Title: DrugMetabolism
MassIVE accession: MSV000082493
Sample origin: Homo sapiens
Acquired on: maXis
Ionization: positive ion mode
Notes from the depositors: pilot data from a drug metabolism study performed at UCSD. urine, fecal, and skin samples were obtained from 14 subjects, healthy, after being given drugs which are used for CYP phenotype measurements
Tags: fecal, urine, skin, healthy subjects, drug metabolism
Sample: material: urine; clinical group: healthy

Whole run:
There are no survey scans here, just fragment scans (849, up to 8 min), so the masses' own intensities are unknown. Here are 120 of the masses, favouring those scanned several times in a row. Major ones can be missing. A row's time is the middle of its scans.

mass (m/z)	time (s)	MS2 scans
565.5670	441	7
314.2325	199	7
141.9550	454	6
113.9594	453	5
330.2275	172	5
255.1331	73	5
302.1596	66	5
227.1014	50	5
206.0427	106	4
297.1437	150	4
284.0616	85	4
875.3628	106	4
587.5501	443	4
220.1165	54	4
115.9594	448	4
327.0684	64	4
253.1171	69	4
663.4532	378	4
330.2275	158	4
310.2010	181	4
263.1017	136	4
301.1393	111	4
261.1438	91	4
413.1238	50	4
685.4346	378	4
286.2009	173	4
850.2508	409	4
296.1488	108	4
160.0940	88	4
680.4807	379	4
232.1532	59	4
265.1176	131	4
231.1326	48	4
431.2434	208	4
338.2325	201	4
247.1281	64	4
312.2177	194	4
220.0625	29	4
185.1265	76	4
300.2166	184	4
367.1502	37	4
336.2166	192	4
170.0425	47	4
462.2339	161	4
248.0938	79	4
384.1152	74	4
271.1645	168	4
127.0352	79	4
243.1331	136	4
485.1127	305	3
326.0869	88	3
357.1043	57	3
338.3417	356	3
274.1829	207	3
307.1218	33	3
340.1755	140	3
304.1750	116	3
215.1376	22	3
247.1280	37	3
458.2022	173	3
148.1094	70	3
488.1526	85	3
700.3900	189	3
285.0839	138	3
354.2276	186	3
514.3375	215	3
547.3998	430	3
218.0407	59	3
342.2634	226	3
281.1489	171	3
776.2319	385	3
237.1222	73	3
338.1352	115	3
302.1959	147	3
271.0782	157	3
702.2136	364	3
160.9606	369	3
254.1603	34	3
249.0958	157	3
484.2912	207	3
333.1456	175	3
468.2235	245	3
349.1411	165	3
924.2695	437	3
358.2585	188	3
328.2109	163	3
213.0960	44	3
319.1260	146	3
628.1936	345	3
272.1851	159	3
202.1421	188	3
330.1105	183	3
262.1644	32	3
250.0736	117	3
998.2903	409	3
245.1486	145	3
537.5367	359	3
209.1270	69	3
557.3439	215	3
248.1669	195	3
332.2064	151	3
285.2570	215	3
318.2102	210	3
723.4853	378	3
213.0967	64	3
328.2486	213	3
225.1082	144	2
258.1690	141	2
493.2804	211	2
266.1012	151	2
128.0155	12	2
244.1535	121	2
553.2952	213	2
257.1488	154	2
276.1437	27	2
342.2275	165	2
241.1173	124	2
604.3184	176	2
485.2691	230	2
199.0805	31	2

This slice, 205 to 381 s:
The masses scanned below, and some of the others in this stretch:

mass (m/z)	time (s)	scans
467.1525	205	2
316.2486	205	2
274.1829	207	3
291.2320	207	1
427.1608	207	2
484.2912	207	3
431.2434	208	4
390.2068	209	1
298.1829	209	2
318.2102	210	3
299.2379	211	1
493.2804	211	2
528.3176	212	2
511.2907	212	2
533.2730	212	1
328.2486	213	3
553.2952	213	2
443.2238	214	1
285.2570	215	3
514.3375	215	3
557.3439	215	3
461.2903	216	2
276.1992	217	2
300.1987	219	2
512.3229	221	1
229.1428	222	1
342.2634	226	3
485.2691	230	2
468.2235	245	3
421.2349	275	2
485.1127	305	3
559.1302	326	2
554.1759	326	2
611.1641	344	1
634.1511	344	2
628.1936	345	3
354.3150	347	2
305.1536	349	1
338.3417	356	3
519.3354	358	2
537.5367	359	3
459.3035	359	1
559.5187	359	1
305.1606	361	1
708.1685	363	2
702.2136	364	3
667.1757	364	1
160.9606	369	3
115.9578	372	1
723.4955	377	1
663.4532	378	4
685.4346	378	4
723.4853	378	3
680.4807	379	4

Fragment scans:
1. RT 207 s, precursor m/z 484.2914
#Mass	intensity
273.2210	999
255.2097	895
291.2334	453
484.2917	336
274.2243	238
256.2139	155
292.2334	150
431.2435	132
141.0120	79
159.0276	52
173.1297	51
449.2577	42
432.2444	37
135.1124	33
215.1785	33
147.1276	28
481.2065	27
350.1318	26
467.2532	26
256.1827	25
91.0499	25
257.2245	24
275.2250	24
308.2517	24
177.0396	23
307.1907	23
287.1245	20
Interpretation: Likely Androsterone glucuronide, CC12CCC3C(CCC4CC(OC5OC(C(=O)O)C(O)C(O)C5O)CCC43C)C1CCC2=O or a close isomer (C25H38O8, [M+NH4]+). Likely class: Steroids and steroid derivatives.
Annotated peaks:
- 159.0276 C6H7O5+
- 255.2097 C19H27+
- 273.2210 C19H29O+
- 291.2334 C19H31O2+
- 431.2435 C25H35O6+ loss of 2 H2O + NH3
- 484.2917 C25H42NO8+ precursor

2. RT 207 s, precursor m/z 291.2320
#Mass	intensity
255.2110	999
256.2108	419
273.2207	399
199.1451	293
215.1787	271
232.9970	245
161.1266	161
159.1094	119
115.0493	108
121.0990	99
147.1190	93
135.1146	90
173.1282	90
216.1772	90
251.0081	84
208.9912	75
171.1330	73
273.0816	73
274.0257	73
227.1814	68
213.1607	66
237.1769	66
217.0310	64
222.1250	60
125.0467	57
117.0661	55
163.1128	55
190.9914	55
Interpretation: Composition C19H31O2+; not identified further.
Annotated peaks:
- 121.0990 C9H13+
- 135.1146 C10H15+
- 213.1607 C16H21+
- 215.1787 C16H23+ loss of C3H8O2
- 255.2110 C19H27+ loss of 2 H2O
- 273.2207 C19H29O+ loss of H2O

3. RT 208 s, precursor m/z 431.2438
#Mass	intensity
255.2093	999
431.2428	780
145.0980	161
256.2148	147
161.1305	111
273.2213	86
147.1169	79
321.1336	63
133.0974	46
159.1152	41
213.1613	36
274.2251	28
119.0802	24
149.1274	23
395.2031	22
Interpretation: Appears at about the same time as scan 1, and together they fit one molecule, C25H38O8, as [M+NH4]+ there and [M+H-2H2O]+ here. So this ion is probably C25H35O6+.
Annotated peaks:
- 147.1169 C11H15+
- 159.1152 C12H15+
- 161.1305 C12H17+
- 255.2093 C19H27+
- 273.2213 C19H29O+
- 321.1336 C17H21O6+
- 431.2428 C25H35O6+ precursor

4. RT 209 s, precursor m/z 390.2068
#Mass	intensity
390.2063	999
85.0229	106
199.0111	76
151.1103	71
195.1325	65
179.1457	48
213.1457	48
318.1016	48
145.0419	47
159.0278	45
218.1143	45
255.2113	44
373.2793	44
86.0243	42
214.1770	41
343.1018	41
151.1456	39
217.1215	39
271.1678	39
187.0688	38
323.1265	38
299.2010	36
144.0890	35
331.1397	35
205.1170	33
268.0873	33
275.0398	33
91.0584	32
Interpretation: Losses from the precursor: C6H8O6 to 214.1770. No confident formula. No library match.

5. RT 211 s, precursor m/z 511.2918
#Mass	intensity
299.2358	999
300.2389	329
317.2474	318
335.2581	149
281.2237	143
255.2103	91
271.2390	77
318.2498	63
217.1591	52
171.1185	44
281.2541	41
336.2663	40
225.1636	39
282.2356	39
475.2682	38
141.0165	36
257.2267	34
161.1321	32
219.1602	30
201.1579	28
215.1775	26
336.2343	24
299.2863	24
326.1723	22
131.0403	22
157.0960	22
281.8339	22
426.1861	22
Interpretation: Likely formula C27H42O9 ([M+H]+, ion C27H43O9+). Likely class: Steroids and steroid derivatives.
Annotated peaks:
- 217.1591 C15H21O+
- 255.2103 C19H27+
- 271.2390 C20H31+
- 281.2237 C21H29+
- 299.2358 C21H31O+
- 317.2474 C21H33O2+
- 335.2581 C21H35O3+
Ranked candidates for C27H42O9 [M+H]+:
- 0.41 17alpha-hydroxypregnanolone glucuronide, CC(=O)C1(O)CCC2C3CCC4CC(OC5OC(C(=O)O)C(O)C(O)C5O)CCC4(C)C3CCC21C
- 0.06 CC12CCC(O)CC1CCC1C2CCC2(C)C(C(=O)COC3OC(C(=O)O)C(O)C(O)C3O)CCC12
- 0.53 something else

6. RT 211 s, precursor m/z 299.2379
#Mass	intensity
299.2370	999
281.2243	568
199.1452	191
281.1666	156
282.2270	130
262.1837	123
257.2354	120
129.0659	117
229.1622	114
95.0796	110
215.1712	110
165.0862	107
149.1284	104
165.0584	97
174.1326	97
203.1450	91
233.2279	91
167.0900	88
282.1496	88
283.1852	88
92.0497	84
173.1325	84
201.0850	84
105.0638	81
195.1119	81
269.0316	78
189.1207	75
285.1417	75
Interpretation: Tentative composition C21H31O+.

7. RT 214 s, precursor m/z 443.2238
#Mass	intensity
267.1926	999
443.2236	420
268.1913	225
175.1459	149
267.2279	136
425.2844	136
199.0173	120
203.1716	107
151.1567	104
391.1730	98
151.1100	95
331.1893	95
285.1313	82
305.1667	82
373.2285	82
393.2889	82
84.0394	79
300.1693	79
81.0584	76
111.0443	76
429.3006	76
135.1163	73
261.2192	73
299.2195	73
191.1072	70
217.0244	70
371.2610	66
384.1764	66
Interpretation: Tentative composition C20H36NaO9+. This ion alone may not settle the call.
Annotated peaks:
- 111.0443 C6H7O2+
- 135.1163 C10H15+
- 191.1072 C12H15O2+
- 267.1926 C14H28NaO3+
- 443.2236 C20H36NaO9+ precursor

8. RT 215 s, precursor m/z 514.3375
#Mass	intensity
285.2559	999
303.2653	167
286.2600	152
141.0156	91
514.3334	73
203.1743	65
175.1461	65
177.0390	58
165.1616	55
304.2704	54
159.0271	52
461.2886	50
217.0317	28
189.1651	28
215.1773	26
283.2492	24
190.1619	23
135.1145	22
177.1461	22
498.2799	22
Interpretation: Tentatively Pregnanediol glucuronide, CC(O)C1CCC2C3CCC4CC(OC5OC(C(=O)O)C(O)C(O)C5O)CCC4(C)C3CCC12C or a related isomer (C27H44O8, [M+NH4]+). Likely class: Steroids and steroid derivatives.
Annotated peaks:
- 159.0271 C6H7O5+
- 165.1616 C12H21+
- 175.1461 C13H19+
- 177.0390 C6H9O6+
- 285.2559 C21H33+
- 303.2653 C21H35O+
- 461.2886 C27H41O6+ loss of 2 H2O + NH3
- 514.3334 C27H48NO8+ precursor

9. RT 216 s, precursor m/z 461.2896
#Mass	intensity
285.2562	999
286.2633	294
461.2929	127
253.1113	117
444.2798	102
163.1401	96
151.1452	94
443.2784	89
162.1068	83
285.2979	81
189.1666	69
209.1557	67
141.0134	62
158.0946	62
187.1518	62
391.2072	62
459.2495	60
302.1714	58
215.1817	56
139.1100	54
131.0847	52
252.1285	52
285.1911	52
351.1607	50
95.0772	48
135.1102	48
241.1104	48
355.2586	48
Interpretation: Appears at about the same time as scan 8, and together they fit one molecule, C27H44O8, as [M+NH4]+ there and [M+H-2H2O]+ here. The ion is then C27H41O6+.
Annotated peaks:
- 131.0847 C10H11+
- 139.1100 C9H15O+
- 285.2562 C21H33+
- 355.2586 C24H35O2+
- 391.2072 C22H31O6+ loss of C5H10
- 443.2784 C27H39O5+ loss of H2O
- 461.2929 C27H41O6+ precursor

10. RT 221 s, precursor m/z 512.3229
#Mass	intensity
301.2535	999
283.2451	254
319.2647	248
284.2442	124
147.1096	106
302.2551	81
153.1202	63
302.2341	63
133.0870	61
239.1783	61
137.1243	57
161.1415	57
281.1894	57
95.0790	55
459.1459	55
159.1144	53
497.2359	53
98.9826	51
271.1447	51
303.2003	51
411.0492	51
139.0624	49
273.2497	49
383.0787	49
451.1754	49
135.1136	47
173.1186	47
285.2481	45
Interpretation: Tentative composition C27H46NO8+.
Annotated peaks:
- 239.1783 C18H23+
- 271.1447 C21H19+
- 281.1894 C20H25O+
- 301.2535 C21H33O+
- 302.2341 C16H32NO4+
- 319.2647 C21H35O2+

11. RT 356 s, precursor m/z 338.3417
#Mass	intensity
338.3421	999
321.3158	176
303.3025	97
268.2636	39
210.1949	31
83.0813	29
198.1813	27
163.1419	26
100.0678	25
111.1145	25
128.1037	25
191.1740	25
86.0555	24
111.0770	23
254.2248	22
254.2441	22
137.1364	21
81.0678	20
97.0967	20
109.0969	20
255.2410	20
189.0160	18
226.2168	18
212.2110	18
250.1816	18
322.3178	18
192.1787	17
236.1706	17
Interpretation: Probably FA 22:1 amide, C22H43NO, as [M+H]+.
Annotated peaks:
- 81.0678 C6H9+
- 226.2168 C14H28NO+
- 254.2441 C16H32NO+ loss of C6H12
- 268.2636 C17H34NO+ loss of C5H10
- 303.3025 C22H39+ loss of H2O + NH3
- 321.3158 C22H41O+ loss of NH3
- 338.3421 C22H44NO+ precursor

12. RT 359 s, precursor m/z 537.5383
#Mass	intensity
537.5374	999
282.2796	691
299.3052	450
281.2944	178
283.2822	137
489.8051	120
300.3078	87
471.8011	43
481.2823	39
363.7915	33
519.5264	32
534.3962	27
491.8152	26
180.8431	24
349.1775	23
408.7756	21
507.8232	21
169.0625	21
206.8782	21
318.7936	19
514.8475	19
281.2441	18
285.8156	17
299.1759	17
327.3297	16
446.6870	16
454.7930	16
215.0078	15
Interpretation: Tentatively N-[2-(hexadecanoylamino)ethyl]hexadecanamide, CCCCCCCCCCCCCCCC(=O)NCCNC(=O)CCCCCCCCCCCCCCC or a related isomer (C34H68N2O2, [M+H]+). Likely class: Fatty Acyls. A better scan would help confirm this.
Annotated peaks:
- 281.2944 C18H37N2+
- 282.2796 C18H36NO+
- 299.3052 C18H39N2O+
- 519.5264 C34H67N2O+ loss of H2O
- 537.5374 C34H69N2O2+ precursor

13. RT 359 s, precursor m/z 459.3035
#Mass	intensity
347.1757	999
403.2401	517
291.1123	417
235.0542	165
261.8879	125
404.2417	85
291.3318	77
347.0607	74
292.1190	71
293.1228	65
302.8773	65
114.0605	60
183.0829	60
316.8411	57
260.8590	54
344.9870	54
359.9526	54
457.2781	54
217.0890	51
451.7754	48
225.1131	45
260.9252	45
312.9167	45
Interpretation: Tentative composition C30H39N2O2+. A better scan would help confirm this.
Annotated peaks:
- 291.1123 C18H15N2O2+
- 347.1757 C22H23N2O2+
- 403.2401 C26H31N2O2+ loss of C4H8

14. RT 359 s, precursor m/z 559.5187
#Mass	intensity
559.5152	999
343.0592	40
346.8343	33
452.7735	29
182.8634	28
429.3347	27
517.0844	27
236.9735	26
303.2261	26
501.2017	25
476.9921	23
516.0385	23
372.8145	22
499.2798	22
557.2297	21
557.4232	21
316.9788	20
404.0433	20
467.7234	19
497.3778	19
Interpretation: Comes out with scan 12, and together they fit one molecule, C34H68N2O2, as [M+H]+ there and [M+Na]+ here. That would make the ion C34H68N2NaO2+.

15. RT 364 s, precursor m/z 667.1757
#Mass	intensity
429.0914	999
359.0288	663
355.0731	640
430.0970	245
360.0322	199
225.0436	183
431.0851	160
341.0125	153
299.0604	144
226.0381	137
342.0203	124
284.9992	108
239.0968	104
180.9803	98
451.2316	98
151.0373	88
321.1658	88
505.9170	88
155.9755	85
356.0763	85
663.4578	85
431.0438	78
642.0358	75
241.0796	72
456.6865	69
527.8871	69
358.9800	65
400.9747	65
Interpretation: Reads as siloxane background ion. A better scan would help confirm this.

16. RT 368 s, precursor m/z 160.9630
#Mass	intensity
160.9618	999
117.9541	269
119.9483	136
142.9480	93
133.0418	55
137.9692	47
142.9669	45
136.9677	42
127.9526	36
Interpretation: Reads as inorganic or metal-containing ion.

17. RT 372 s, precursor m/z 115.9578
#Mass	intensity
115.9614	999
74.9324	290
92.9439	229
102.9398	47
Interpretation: Reads as inorganic or metal-containing ion.

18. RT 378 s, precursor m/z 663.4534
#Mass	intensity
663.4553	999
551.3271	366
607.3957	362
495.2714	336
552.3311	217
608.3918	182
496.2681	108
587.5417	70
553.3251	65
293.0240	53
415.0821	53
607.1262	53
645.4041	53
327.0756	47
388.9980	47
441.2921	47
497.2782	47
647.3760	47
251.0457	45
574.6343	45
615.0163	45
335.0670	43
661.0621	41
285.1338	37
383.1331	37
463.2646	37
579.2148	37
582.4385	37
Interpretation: Tentatively Tris(2,4-di-tert-butylphenyl)phosphate, CC(C)(C)c1ccc(OP(=O)(Oc2ccc(C(C)(C)C)cc2C(C)(C)C)Oc2ccc(C(C)(C)C)cc2C(C)(C)C)c(C(C)(C)C)c1 (C42H63O4P, [M+H]+).

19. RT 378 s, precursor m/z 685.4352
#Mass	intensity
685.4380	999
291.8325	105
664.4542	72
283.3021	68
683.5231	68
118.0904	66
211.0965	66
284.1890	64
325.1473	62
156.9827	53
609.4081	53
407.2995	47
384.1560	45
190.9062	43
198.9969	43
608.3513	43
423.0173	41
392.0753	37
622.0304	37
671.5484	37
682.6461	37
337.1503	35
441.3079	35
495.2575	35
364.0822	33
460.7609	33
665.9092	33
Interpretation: Comes out with scan 18, and together they fit one molecule, C42H63O4P, as [M+H]+ there and [M+Na]+ here. That would make the ion C42H63NaO4P+.

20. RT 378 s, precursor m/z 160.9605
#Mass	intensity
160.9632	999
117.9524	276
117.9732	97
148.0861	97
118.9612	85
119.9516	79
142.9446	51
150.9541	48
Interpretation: Reads as inorganic or metal-containing ion. A better scan would help confirm this.

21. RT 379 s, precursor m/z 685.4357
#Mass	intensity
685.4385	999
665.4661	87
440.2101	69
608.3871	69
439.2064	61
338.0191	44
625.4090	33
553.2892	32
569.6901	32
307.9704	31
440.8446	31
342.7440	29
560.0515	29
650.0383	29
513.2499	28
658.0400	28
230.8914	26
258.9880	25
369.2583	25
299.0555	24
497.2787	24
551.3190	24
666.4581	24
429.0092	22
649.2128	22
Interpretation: Comes out with scan 18, and together they fit one molecule, C42H63O4P, as [M+H]+ there and [M+Na]+ here. So this ion is probably C42H63NaO4P+.

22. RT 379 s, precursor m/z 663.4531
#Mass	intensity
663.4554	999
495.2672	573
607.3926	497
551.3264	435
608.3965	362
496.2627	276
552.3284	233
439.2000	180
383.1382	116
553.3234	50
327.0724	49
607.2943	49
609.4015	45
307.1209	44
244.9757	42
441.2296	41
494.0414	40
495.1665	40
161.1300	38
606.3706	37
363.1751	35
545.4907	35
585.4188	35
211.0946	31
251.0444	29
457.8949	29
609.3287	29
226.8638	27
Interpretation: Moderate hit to Tris(2,4-di-tert-butylphenyl)phosphate, CC(C)(C)c1ccc(OP(=O)(Oc2ccc(C(C)(C)C)cc2C(C)(C)C)Oc2ccc(C(C)(C)C)cc2C(C)(C)C)c(C(C)(C)C)c1; C42H63O4P as [M+H]+. The formula is firmer than the structure. Belongs to Organic phosphoric acids and derivatives.
Annotated peaks:
- 383.1382 C22H24O4P+
- 439.2000 C26H32O4P+
- 495.2672 C30H40O4P+
- 551.3264 C34H48O4P+
- 607.3926 C38H56O4P+ loss of C4H8
- 663.4554 C42H64O4P+ precursor

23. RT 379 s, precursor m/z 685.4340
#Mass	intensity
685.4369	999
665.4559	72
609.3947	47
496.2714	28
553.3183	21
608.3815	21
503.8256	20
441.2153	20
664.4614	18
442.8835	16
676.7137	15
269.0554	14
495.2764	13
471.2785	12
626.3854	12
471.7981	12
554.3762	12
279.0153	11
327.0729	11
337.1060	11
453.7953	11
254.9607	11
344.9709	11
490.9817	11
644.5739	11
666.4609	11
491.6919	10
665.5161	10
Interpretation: Elutes with scan 18, and together they fit one molecule, C42H63O4P, as [M+H]+ there and [M+Na]+ here. That would make the ion C42H63NaO4P+.

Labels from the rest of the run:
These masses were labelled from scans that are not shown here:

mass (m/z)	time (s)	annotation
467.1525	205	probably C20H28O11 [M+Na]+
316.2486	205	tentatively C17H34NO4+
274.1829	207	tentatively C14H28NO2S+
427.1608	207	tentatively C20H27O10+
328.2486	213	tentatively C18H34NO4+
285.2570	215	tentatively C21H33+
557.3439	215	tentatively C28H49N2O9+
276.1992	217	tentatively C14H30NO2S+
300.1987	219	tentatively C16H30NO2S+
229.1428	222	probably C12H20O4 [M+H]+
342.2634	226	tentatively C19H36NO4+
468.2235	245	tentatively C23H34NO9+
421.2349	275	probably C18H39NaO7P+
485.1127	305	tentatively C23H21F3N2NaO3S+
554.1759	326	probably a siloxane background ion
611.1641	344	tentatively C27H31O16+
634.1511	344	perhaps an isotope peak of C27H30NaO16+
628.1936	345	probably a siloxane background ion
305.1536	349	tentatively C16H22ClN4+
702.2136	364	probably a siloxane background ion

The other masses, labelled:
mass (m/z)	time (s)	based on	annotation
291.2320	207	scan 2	C19H31O2+
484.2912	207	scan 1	likely Androsterone glucuronide or an isomer, C25H38O8 [M+NH4]+
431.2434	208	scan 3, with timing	probably [M+H-2H2O]+ of the molecule that gives 484.2912 (likely Androsterone glucuronide or an isomer)
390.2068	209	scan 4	unknown
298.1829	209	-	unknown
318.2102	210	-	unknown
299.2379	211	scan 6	tentatively C21H31O+
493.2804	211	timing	probably [M+H-H2O]+ of the molecule that gives 511.2907 (C27H42O9)
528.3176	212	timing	probably [M+NH4]+ of the molecule that gives 511.2907 (C27H42O9)
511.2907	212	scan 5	probably C27H42O9 [M+H]+
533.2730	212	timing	probably [M+Na]+ of the molecule that gives 511.2907 (C27H42O9)
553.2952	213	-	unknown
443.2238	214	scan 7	tentatively C20H36NaO9+
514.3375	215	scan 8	tentatively Pregnanediol glucuronide or an isomer, C27H44O8 [M+NH4]+
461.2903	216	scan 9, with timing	probably [M+H-2H2O]+ of the molecule that gives 514.3375 (tentatively Pregnanediol glucuronide or an isomer)
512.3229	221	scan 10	tentatively C27H46NO8+
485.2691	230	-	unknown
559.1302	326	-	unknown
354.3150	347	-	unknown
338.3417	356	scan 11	likely FA 22:1 amide, C22H43NO [M+H]+, usually a lab contaminant
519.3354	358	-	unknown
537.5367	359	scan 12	tentatively N-[2-(hexadecanoylamino)ethyl]hexadecanamide or an isomer, C34H68N2O2 [M+H]+, usually a lab contaminant
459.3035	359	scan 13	tentatively C30H39N2O2+
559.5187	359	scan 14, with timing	probably [M+Na]+ of the molecule that gives 537.5367 (tentatively N-[2-(hexadecanoylamino)ethyl]hexadecanamide or an isomer), usually a lab contaminant
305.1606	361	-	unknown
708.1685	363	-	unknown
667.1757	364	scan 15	probably a siloxane background ion
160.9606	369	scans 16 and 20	probably an inorganic or metal-containing ion
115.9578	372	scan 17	probably an inorganic or metal-containing ion
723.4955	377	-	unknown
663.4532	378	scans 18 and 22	tentatively Tris(2,4-di-tert-butylphenyl)phosphate, C42H63O4P [M+H]+, usually a lab contaminant
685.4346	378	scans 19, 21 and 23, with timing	probably [M+Na]+ of the molecule that gives 663.4532 (tentatively Tris(2,4-di-tert-butylphenyl)phosphate), usually a lab contaminant
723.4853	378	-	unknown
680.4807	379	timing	probably [M+NH4]+ of the molecule that gives 663.4532 (tentatively Tris(2,4-di-tert-butylphenyl)phosphate), usually a lab contaminant

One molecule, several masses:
- At 207 s, 2 masses probably come from one molecule, likely Androsterone glucuronide or an isomer (C25H38O8): 484.2912 [M+NH4]+ and 431.2434 [M+H-2H2O]+.
- At 212 s, 4 masses probably come from one molecule, C27H42O9: 511.2907 [M+H]+, 533.2730 [M+Na]+, 528.3176 [M+NH4]+ and 493.2804 [M+H-H2O]+.
- At 215 s, 2 masses probably come from one molecule, tentatively Pregnanediol glucuronide or an isomer (C27H44O8): 514.3375 [M+NH4]+ and 461.2903 [M+H-2H2O]+.
- At 359 s, 2 masses probably come from one molecule, tentatively N-[2-(hexadecanoylamino)ethyl]hexadecanamide or an isomer (C34H68N2O2), usually a lab contaminant: 537.5367 [M+H]+ and 559.5187 [M+Na]+.
- At 378 s, 3 masses probably come from one molecule, tentatively Tris(2,4-di-tert-butylphenyl)phosphate (C42H63O4P), usually a lab contaminant: 663.4532 [M+H]+, 685.4346 [M+Na]+ and 680.4807 [M+NH4]+.